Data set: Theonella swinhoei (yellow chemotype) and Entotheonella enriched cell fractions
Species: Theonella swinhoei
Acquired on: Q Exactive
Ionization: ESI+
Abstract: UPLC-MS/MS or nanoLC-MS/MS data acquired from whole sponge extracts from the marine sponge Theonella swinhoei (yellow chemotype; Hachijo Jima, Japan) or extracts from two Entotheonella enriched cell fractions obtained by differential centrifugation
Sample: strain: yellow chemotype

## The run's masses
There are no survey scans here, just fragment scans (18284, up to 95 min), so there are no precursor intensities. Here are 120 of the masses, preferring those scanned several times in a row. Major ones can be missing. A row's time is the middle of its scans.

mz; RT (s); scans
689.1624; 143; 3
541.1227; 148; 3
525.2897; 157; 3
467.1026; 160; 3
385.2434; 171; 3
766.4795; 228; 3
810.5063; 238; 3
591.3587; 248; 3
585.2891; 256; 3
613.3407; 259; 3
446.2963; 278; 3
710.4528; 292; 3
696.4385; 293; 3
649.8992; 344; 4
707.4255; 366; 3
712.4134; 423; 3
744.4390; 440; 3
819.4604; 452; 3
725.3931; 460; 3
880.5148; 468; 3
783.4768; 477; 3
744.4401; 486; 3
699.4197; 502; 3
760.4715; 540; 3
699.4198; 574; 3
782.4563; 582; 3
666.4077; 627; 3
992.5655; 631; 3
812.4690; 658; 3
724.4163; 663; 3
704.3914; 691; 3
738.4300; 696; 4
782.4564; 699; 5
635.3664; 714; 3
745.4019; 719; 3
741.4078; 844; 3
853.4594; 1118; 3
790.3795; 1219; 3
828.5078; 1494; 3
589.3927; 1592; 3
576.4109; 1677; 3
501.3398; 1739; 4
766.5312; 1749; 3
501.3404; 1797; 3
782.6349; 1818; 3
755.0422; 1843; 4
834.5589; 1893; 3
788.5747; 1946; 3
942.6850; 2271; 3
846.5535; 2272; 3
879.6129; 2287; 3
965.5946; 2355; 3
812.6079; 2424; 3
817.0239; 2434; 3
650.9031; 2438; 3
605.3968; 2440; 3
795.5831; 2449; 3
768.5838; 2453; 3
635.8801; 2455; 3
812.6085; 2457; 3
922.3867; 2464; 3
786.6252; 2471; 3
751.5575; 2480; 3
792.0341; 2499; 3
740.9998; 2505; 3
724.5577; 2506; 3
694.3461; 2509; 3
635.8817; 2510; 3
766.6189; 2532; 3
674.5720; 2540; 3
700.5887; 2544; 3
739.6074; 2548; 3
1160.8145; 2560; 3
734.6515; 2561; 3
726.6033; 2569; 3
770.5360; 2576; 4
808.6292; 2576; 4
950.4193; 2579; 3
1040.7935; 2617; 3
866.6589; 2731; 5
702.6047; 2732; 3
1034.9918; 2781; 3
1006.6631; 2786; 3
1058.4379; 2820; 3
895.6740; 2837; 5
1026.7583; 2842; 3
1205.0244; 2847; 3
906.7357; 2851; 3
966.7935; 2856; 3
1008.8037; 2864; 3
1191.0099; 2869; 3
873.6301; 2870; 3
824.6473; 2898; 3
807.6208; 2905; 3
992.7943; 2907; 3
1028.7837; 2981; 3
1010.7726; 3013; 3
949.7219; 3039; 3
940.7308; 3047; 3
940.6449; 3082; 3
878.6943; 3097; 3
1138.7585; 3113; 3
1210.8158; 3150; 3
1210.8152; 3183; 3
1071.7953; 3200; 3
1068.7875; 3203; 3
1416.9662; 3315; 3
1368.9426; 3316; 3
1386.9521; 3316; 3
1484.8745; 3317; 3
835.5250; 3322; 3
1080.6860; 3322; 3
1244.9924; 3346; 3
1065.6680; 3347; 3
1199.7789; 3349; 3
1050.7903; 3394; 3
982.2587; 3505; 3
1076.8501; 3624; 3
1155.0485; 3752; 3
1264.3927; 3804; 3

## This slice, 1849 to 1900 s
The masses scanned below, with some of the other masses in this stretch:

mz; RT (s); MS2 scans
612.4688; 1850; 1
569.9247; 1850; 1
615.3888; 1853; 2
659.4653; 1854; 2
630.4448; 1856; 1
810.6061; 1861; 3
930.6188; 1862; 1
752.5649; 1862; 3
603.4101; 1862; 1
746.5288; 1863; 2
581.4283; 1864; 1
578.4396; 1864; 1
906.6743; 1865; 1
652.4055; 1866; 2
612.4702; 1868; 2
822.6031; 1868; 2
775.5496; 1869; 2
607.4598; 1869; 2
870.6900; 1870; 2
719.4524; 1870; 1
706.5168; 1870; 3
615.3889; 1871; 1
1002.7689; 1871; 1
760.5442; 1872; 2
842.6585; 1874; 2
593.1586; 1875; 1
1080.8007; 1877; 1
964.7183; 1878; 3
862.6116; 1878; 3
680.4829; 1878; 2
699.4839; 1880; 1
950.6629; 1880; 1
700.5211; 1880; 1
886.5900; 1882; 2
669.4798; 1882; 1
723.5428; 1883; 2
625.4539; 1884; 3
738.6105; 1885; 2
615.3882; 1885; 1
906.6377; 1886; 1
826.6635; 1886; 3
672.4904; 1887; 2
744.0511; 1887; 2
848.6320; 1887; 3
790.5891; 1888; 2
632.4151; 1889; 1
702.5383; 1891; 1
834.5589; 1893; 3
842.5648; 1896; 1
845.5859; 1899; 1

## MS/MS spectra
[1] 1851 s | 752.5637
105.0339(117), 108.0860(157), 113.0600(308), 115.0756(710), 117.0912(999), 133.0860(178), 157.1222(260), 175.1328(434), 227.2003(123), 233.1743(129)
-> Formula candidates: C43H79NO7P+ 0.08.

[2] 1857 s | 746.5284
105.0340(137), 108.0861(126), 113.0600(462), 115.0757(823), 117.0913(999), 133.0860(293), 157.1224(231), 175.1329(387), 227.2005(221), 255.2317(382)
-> Formula candidates: C40H77NO9P+ 0.15.

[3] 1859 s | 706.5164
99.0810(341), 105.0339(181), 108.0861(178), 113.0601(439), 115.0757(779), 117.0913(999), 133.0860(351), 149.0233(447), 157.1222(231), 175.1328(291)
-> Formula candidates: C41H73NO6P+ 0.17.

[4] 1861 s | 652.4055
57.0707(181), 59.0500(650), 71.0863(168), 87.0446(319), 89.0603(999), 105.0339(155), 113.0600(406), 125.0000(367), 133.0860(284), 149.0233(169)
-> Tentative composition C35H58NO10+. This spectrum alone may not be enough to confirm it.
Fragment ions:
- 57.0707 C4H9+
- 59.0500 C3H7O+
- 71.0863 C5H11+
- 87.0446 C4H7O2+
- 105.0339 C7H5O+
- 113.0600 C6H9O2+

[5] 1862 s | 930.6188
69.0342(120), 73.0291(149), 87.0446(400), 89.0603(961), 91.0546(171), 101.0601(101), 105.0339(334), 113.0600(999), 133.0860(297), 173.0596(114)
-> By mass alone: 89.0603 C4H9O2+, 87.0446 C4H7O2+, 73.0291 C3H5O2+. Often a marker: 89.0603 (polyethylene glycol unit); isomers are possible.

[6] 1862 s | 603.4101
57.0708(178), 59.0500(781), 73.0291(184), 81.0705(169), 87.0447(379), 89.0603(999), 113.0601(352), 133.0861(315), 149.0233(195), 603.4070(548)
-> By mass alone: 89.0603 C4H9O2+, 87.0447 C4H7O2+, 81.0705 C6H9+, 73.0291 C3H5O2+, 59.0500 C3H7O+, 57.0708 C4H9+. Often a marker: 89.0603 (polyethylene glycol unit); isomers are possible. Formula candidates: C32H59O10+ 0.16.

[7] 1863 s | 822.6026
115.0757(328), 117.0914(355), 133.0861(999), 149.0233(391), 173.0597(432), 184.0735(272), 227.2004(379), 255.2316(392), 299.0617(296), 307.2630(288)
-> Tentative composition C47H85NO8P+.
Fragment ions:
- 115.0757 C6H11O2+
- 117.0914 C6H13O2+
- 184.0735 C5H15NO4P+
- 227.2004 C14H27O2+
- 255.2316 C16H31O2+
- 307.2630 C20H35O2+

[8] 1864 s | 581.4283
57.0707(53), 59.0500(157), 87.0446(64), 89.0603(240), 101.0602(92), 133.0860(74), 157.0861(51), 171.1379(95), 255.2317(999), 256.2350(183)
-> By mass alone: 89.0603 C4H9O2+, 87.0446 C4H7O2+, 59.0500 C3H7O+, 57.0707 C4H9+. Often a marker: 89.0603 (polyethylene glycol unit); isomers are possible. Formula candidates: C30H61O10+ 0.46; C29H62N2O7P+ 0.09.

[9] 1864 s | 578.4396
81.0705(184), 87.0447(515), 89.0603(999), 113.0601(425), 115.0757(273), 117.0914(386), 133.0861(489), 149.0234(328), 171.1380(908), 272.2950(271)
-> By mass alone: 89.0603 C4H9O2+, 87.0447 C4H7O2+, 81.0705 C6H9+. Often a marker: 89.0603 (polyethylene glycol unit); isomers are possible.

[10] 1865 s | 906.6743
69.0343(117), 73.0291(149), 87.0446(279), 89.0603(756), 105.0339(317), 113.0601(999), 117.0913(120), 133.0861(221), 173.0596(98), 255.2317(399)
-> By mass alone: 89.0603 C4H9O2+, 87.0446 C4H7O2+, 73.0291 C3H5O2+. Often a marker: 89.0603 (polyethylene glycol unit); isomers are possible.

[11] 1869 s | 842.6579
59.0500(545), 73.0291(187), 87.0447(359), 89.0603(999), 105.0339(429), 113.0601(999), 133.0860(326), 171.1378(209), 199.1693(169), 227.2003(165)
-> By mass alone: 89.0603 C4H9O2+, 87.0447 C4H7O2+, 73.0291 C3H5O2+, 59.0500 C3H7O+. Often a marker: 89.0603 (polyethylene glycol unit); isomers are possible.

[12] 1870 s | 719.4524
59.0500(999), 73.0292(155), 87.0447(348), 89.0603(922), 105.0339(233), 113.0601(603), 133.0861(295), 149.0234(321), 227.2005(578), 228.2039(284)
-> By mass alone: 89.0603 C4H9O2+, 87.0447 C4H7O2+, 73.0292 C3H5O2+, 59.0500 C3H7O+. Often a marker: 89.0603 (polyethylene glycol unit); isomers are possible.

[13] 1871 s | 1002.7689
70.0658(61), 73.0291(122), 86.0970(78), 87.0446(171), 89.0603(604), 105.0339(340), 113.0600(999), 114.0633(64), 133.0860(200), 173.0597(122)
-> By mass alone: 89.0603 C4H9O2+, 87.0446 C4H7O2+, 86.0970 C5H12N+, 73.0291 C3H5O2+, 70.0658 C4H8N+. Often a marker: 89.0603 (polyethylene glycol unit); isomers are possible.

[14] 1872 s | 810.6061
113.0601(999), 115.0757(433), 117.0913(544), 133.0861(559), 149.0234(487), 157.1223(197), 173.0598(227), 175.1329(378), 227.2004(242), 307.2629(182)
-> Tentative composition C46H84NO10+. This ion alone may not settle the call.
Fragment ions:
- 113.0601 C6H9O2+
- 115.0757 C6H11O2+
- 117.0913 C6H13O2+
- 157.1223 C9H17O2+
- 175.1329 C9H19O3+
- 227.2004 C14H27O2+
- 307.2629 C20H35O2+

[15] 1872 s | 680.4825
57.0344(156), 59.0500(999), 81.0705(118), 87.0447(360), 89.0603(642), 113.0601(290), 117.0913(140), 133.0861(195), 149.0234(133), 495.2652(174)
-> By mass alone: 89.0603 C4H9O2+, 87.0447 C4H7O2+, 81.0705 C6H9+, 59.0500 C3H7O+, 57.0344 C3H5O+. Often a marker: 89.0603 (polyethylene glycol unit); isomers are possible.

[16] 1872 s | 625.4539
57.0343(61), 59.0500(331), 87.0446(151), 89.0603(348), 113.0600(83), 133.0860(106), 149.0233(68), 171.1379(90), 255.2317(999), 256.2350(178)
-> The ion is C32H65O11+. This ion alone may not settle the call.
Fragment ions:
- 57.0343 C3H5O+
- 59.0500 C3H7O+
- 87.0446 C4H7O2+
- 89.0603 C4H9O2+
- 113.0600 C6H9O2+
- 171.1379 C10H19O2+
- 255.2317 C16H31O2+

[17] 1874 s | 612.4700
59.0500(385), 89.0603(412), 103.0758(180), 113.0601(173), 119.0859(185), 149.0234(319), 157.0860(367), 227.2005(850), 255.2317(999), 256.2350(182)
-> Tentative composition C31H66NO10+.
Fragment ions:
- 59.0500 C3H7O+
- 89.0603 C4H9O2+
- 103.0758 C5H11O2+
- 113.0601 C6H9O2+
- 119.0859 C9H11+
- 157.0860 C8H13O3+
- 227.2005 C14H27O2+
- 255.2317 C16H31O2+
Candidates for C31H62O10 [M+NH4]+, with the chance of each:
- CCCCCCCCCCCCCC(=O)OCCOCCOCCOCCOCCOCCOCCOCCOC (in silico) (0.10)
- CCCCCCCCCCCC(=O)OCCOCCOCCOCCOCCOCCOCCOCCOC(C)C (0.05)
- other (0.85)

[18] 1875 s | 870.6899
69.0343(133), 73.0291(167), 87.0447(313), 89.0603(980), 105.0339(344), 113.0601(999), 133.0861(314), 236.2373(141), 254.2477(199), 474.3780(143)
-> By mass alone: 89.0603 C4H9O2+, 87.0447 C4H7O2+, 73.0291 C3H5O2+. Often a marker: 89.0603 (polyethylene glycol unit); isomers are possible.

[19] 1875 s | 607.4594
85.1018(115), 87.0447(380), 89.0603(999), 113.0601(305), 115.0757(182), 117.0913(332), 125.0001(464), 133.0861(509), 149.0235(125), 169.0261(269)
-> By mass alone: 89.0603 C4H9O2+, 87.0447 C4H7O2+, 85.1018 C6H13+. Often a marker: 89.0603 (polyethylene glycol unit); isomers are possible.

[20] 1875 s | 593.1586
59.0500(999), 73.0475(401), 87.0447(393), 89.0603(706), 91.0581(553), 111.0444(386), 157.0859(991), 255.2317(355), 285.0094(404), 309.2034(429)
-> Likely siloxane background ion. This scan alone may not settle the call.

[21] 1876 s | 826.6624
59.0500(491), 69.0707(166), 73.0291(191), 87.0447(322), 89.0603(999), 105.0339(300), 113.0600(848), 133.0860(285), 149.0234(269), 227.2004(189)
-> By mass alone: 89.0603 C4H9O2+, 87.0447 C4H7O2+, 73.0291 C3H5O2+, 69.0707 C5H9+, 59.0500 C3H7O+. Often a marker: 89.0603 (polyethylene glycol unit); isomers are possible.

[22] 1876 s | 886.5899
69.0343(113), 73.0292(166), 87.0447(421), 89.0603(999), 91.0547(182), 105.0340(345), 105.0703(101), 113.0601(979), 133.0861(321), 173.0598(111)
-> By mass alone: 89.0603 C4H9O2+, 87.0447 C4H7O2+, 73.0292 C3H5O2+. Often a marker: 89.0603 (polyethylene glycol unit); isomers are possible.

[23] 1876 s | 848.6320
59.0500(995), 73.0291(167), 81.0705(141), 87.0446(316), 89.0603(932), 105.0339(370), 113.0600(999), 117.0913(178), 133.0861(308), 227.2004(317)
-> By mass alone: 89.0603 C4H9O2+, 87.0446 C4H7O2+, 81.0705 C6H9+, 73.0291 C3H5O2+, 59.0500 C3H7O+. Often a marker: 89.0603 (polyethylene glycol unit); isomers are possible.

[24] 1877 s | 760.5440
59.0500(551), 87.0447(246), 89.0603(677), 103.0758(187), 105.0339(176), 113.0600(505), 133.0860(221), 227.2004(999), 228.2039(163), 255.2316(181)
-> Tentatively CCCCCCCCCCCC(=O)OCCOCCOCCOCCOCCOCCOCCOCCOCCOCCOCCOCCOC or a related isomer (C37H74O14, [M+NH4]+).
Fragment ions:
- 59.0500 C3H7O+
- 87.0447 C4H7O2+
- 89.0603 C4H9O2+
- 103.0758 C5H11O2+
- 105.0339 C7H5O+
- 113.0600 C6H9O2+
- 227.2004 C14H27O2+
- 255.2316 C16H31O2+
Candidates for C37H74O14 [M+NH4]+, with the chance of each:
- CCCCCCCCCCCC(=O)OCCOCCOCCOCCOCCOCCOCCOCCOCCOCCOCCOCCOC (0.33)
- other (0.67)

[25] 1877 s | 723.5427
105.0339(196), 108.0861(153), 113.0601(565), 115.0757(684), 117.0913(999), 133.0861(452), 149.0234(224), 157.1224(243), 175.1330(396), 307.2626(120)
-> Formula candidates: C42H75O9+ 0.31.

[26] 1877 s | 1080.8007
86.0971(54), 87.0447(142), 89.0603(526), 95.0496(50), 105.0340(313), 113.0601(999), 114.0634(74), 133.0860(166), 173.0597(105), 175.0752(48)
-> By mass alone: 89.0603 C4H9O2+, 87.0447 C4H7O2+, 86.0971 C5H12N+. Often a marker: 89.0603 (polyethylene glycol unit); isomers are possible.

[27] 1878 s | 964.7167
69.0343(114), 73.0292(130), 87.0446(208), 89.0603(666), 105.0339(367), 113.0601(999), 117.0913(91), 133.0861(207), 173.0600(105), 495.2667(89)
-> By mass alone: 89.0603 C4H9O2+, 87.0446 C4H7O2+, 73.0292 C3H5O2+. Often a marker: 89.0603 (polyethylene glycol unit); isomers are possible.

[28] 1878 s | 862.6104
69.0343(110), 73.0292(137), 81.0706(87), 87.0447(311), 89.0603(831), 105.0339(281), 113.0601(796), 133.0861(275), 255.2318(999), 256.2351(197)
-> By mass alone: 89.0603 C4H9O2+, 87.0447 C4H7O2+, 81.0706 C6H9+, 73.0292 C3H5O2+. Often a marker: 89.0603 (polyethylene glycol unit); isomers are possible.

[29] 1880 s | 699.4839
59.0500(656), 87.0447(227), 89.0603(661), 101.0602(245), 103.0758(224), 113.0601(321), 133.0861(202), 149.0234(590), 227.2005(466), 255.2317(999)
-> By mass alone: 89.0603 C4H9O2+, 87.0447 C4H7O2+, 59.0500 C3H7O+. Often a marker: 89.0603 (polyethylene glycol unit); isomers are possible.

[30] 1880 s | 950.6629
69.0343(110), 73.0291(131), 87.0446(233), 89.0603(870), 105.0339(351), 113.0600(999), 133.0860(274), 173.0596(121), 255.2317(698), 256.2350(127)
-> By mass alone: 89.0603 C4H9O2+, 87.0446 C4H7O2+, 73.0291 C3H5O2+. Often a marker: 89.0603 (polyethylene glycol unit); isomers are possible.

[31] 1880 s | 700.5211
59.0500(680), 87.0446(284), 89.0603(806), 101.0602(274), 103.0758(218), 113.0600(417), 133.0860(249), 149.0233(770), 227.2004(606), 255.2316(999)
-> Tentative composition C35H74NO12+.
Fragment ions:
- 59.0500 C3H7O+
- 87.0446 C4H7O2+
- 89.0603 C4H9O2+
- 101.0602 C5H9O2+
- 103.0758 C5H11O2+
- 113.0600 C6H9O2+
- 227.2004 C14H27O2+
- 255.2316 C16H31O2+
Candidates for C35H70O12 [M+NH4]+, with the chance of each:
- CCCCCCCCCCCCCC(=O)OCCOCCOCCOCCOCCOCCOCCOCCOCCOCCOC (0.29)
- other (0.71)

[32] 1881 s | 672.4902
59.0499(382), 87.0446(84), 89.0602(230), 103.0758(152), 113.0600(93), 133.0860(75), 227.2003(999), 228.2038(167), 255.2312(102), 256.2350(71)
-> Tentatively CCCCCCCCCCCC(=O)OCCOCCOCCOCCOCCOCCOCCOCCOCCOCCOC or a related isomer (C33H66O12, [M+NH4]+).
Fragment ions:
- 59.0499 C3H7O+
- 87.0446 C4H7O2+
- 89.0602 C4H9O2+
- 103.0758 C5H11O2+
- 113.0600 C6H9O2+
- 227.2003 C14H27O2+
- 255.2312 C16H31O2+
Candidates for C33H66O12 [M+NH4]+, with the chance of each:
- CCCCCCCCCCCC(=O)OCCOCCOCCOCCOCCOCCOCCOCCOCCOCCOC (0.41)
- other (0.59)

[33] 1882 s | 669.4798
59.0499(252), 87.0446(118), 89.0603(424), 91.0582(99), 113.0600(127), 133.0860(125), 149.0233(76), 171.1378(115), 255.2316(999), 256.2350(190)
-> By mass alone: 89.0603 C4H9O2+, 87.0446 C4H7O2+, 59.0499 C3H7O+. Often a marker: 89.0603 (polyethylene glycol unit); isomers are possible.

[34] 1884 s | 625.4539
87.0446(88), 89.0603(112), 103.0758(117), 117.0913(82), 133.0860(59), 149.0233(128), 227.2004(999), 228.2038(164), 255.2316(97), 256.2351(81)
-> The ion is C32H65O11+. This ion alone may not settle the call.
Fragment ions:
- 87.0446 C4H7O2+
- 89.0603 C4H9O2+
- 103.0758 C5H11O2+
- 117.0913 C6H13O2+
- 227.2004 C14H27O2+
- 255.2316 C16H31O2+

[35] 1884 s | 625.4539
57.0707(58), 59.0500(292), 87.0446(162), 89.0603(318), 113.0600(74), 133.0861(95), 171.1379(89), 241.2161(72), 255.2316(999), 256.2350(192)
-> The ion is C32H65O11+. This ion alone may not settle the call.
Fragment ions:
- 57.0707 C4H9+
- 59.0500 C3H7O+
- 87.0446 C4H7O2+
- 89.0603 C4H9O2+
- 113.0600 C6H9O2+
- 171.1379 C10H19O2+
- 241.2161 C15H29O2+
- 255.2316 C16H31O2+

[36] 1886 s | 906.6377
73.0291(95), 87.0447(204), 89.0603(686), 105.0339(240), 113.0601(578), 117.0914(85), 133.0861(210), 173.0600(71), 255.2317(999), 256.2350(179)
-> Tentatively CCCCCCCCCCCCCC(=O)OCCOCCOCCOCCOCCOCCOCCOCCOCCOCCOCCOCCOCCOCCOCCO or a related isomer (C44H88O17, [M+NH4]+).
Fragment ions:
- 73.0291 C3H5O2+
- 87.0447 C4H7O2+
- 89.0603 C4H9O2+
- 105.0339 C7H5O+
- 113.0601 C6H9O2+
- 117.0914 C6H13O2+
- 255.2317 C16H31O2+
Candidates for C44H88O17 [M+NH4]+, with the chance of each:
- CCCCCCCCCCCCCC(=O)OCCOCCOCCOCCOCCOCCOCCOCCOCCOCCOCCOCCOCCOCCOCCO (0.44)
- other (0.56)

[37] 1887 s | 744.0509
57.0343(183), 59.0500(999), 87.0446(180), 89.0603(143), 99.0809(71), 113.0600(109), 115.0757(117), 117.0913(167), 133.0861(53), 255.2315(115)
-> By mass alone: 89.0603 C4H9O2+, 87.0446 C4H7O2+, 59.0500 C3H7O+, 57.0343 C3H5O+.

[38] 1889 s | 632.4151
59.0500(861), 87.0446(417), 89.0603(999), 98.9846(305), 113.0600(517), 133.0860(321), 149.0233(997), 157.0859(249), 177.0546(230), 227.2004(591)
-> By mass alone: 89.0603 C4H9O2+, 87.0446 C4H7O2+, 59.0500 C3H7O+. Often a marker: 89.0603 (polyethylene glycol unit); isomers are possible. Formula candidates: C36H58NO8+ 0.19.

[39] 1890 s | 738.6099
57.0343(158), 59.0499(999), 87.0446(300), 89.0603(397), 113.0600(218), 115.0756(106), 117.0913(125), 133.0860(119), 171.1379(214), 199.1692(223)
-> By mass alone: 89.0603 C4H9O2+, 87.0446 C4H7O2+, 59.0499 C3H7O+, 57.0343 C3H5O+. Often a marker: 89.0603 (polyethylene glycol unit); isomers are possible. Formula candidates: C40H84NO10+ 0.39.

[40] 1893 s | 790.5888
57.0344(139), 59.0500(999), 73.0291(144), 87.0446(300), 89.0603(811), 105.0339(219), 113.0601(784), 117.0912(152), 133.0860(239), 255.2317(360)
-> Tentative composition C39H84NO14+. This spectrum alone may not be enough to confirm it.
Fragment ions:
- 57.0344 C3H5O+
- 59.0500 C3H7O+
- 73.0291 C3H5O2+
- 87.0446 C4H7O2+
- 89.0603 C4H9O2+
- 105.0339 C7H5O+
- 113.0601 C6H9O2+
- 117.0912 C6H13O2+
- 255.2317 C16H31O2+
Candidates for C39H80O14 [M+NH4]+, with the chance of each:
- CCCCCCCCCCCCCOCCOCCOCCOCCOCCOCCOCCOCCOCCOCCOCCOCCOCCO (0.14)
- CC(C)CCCCCCCCCCOCCOCCOCCOCCOCCOCCOCCOCCOCCOCCOCCOCCOCCO (0.03)
- other (0.83)

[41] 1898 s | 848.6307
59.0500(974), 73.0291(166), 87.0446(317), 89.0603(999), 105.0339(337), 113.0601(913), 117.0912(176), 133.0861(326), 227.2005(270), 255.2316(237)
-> By mass alone: 89.0603 C4H9O2+, 87.0446 C4H7O2+, 73.0291 C3H5O2+, 59.0500 C3H7O+. Often a marker: 89.0603 (polyethylene glycol unit); isomers are possible.

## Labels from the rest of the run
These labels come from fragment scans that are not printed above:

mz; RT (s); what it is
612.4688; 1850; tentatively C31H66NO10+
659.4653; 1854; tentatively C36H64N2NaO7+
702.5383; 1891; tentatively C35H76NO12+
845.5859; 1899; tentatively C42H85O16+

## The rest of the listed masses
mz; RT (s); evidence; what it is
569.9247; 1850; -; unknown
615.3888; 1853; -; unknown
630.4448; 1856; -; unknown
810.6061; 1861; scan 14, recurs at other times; tentatively C46H84NO10+ (perhaps background, or a peak's tail)
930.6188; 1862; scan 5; unknown
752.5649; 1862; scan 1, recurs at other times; unknown (perhaps background, or a peak's tail)
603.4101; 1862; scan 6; unknown
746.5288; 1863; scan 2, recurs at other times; unknown (perhaps background, or a peak's tail)
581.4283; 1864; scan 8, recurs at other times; unknown (perhaps background, or a peak's tail)
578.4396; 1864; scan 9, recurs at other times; unknown (perhaps background, or a peak's tail)
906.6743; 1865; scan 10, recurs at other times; unknown (perhaps background, or a peak's tail)
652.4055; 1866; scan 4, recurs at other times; tentatively C35H58NO10+ (perhaps background, or a peak's tail)
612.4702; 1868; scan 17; tentatively C31H66NO10+
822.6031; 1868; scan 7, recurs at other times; tentatively C47H85NO8P+ (perhaps background, or a peak's tail)
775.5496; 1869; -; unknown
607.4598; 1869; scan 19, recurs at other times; unknown (perhaps background, or a peak's tail)
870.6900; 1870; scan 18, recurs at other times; unknown (perhaps background, or a peak's tail)
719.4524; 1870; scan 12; unknown
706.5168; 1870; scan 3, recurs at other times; unknown (perhaps background, or a peak's tail)
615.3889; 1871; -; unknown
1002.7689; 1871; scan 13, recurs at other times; unknown (perhaps background, or a peak's tail)
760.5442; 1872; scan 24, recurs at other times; tentatively CCCCCCCCCCCC(=O)OCCOCCOCCOCCOCCOCCOCCOCCOCCOCCOCCOCCOC or an isomer, C37H74O14 [M+NH4]+, usually a lab contaminant (perhaps background, or a peak's tail)
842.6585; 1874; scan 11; unknown
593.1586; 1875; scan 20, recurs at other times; probably a siloxane background ion (perhaps background, or a peak's tail)
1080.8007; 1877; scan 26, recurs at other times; unknown (perhaps background, or a peak's tail)
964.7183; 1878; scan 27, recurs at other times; unknown (perhaps background, or a peak's tail)
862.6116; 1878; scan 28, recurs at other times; unknown (perhaps background, or a peak's tail)
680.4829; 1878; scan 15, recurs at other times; unknown (perhaps background, or a peak's tail)
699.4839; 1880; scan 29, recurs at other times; unknown (perhaps background, or a peak's tail)
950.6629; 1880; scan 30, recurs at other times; unknown (perhaps background, or a peak's tail)
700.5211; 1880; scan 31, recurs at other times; tentatively C35H74NO12+ (perhaps background, or a peak's tail)
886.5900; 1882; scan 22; unknown
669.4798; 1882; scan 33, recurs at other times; unknown (perhaps background, or a peak's tail)
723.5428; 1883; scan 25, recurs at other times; unknown (perhaps background, or a peak's tail)
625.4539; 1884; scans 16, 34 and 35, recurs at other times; probably C32H65O11+ (perhaps background, or a peak's tail)
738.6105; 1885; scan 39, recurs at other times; unknown (perhaps background, or a peak's tail)
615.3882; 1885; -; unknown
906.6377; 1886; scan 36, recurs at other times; tentatively CCCCCCCCCCCCCC(=O)OCCOCCOCCOCCOCCOCCOCCOCCOCCOCCOCCOCCOCCOCCOCCO or an isomer, C44H88O17 [M+NH4]+, usually a lab contaminant (perhaps background, or a peak's tail)
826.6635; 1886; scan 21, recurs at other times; unknown (perhaps background, or a peak's tail)
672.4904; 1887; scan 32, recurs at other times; tentatively CCCCCCCCCCCC(=O)OCCOCCOCCOCCOCCOCCOCCOCCOCCOCCOC or an isomer, C33H66O12 [M+NH4]+, usually a lab contaminant (perhaps background, or a peak's tail)
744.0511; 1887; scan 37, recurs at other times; unknown (perhaps background, or a peak's tail)
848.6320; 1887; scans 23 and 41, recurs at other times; unknown (perhaps background, or a peak's tail)
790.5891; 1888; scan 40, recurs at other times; tentatively C39H84NO14+ (perhaps background, or a peak's tail)
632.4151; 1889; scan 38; unknown
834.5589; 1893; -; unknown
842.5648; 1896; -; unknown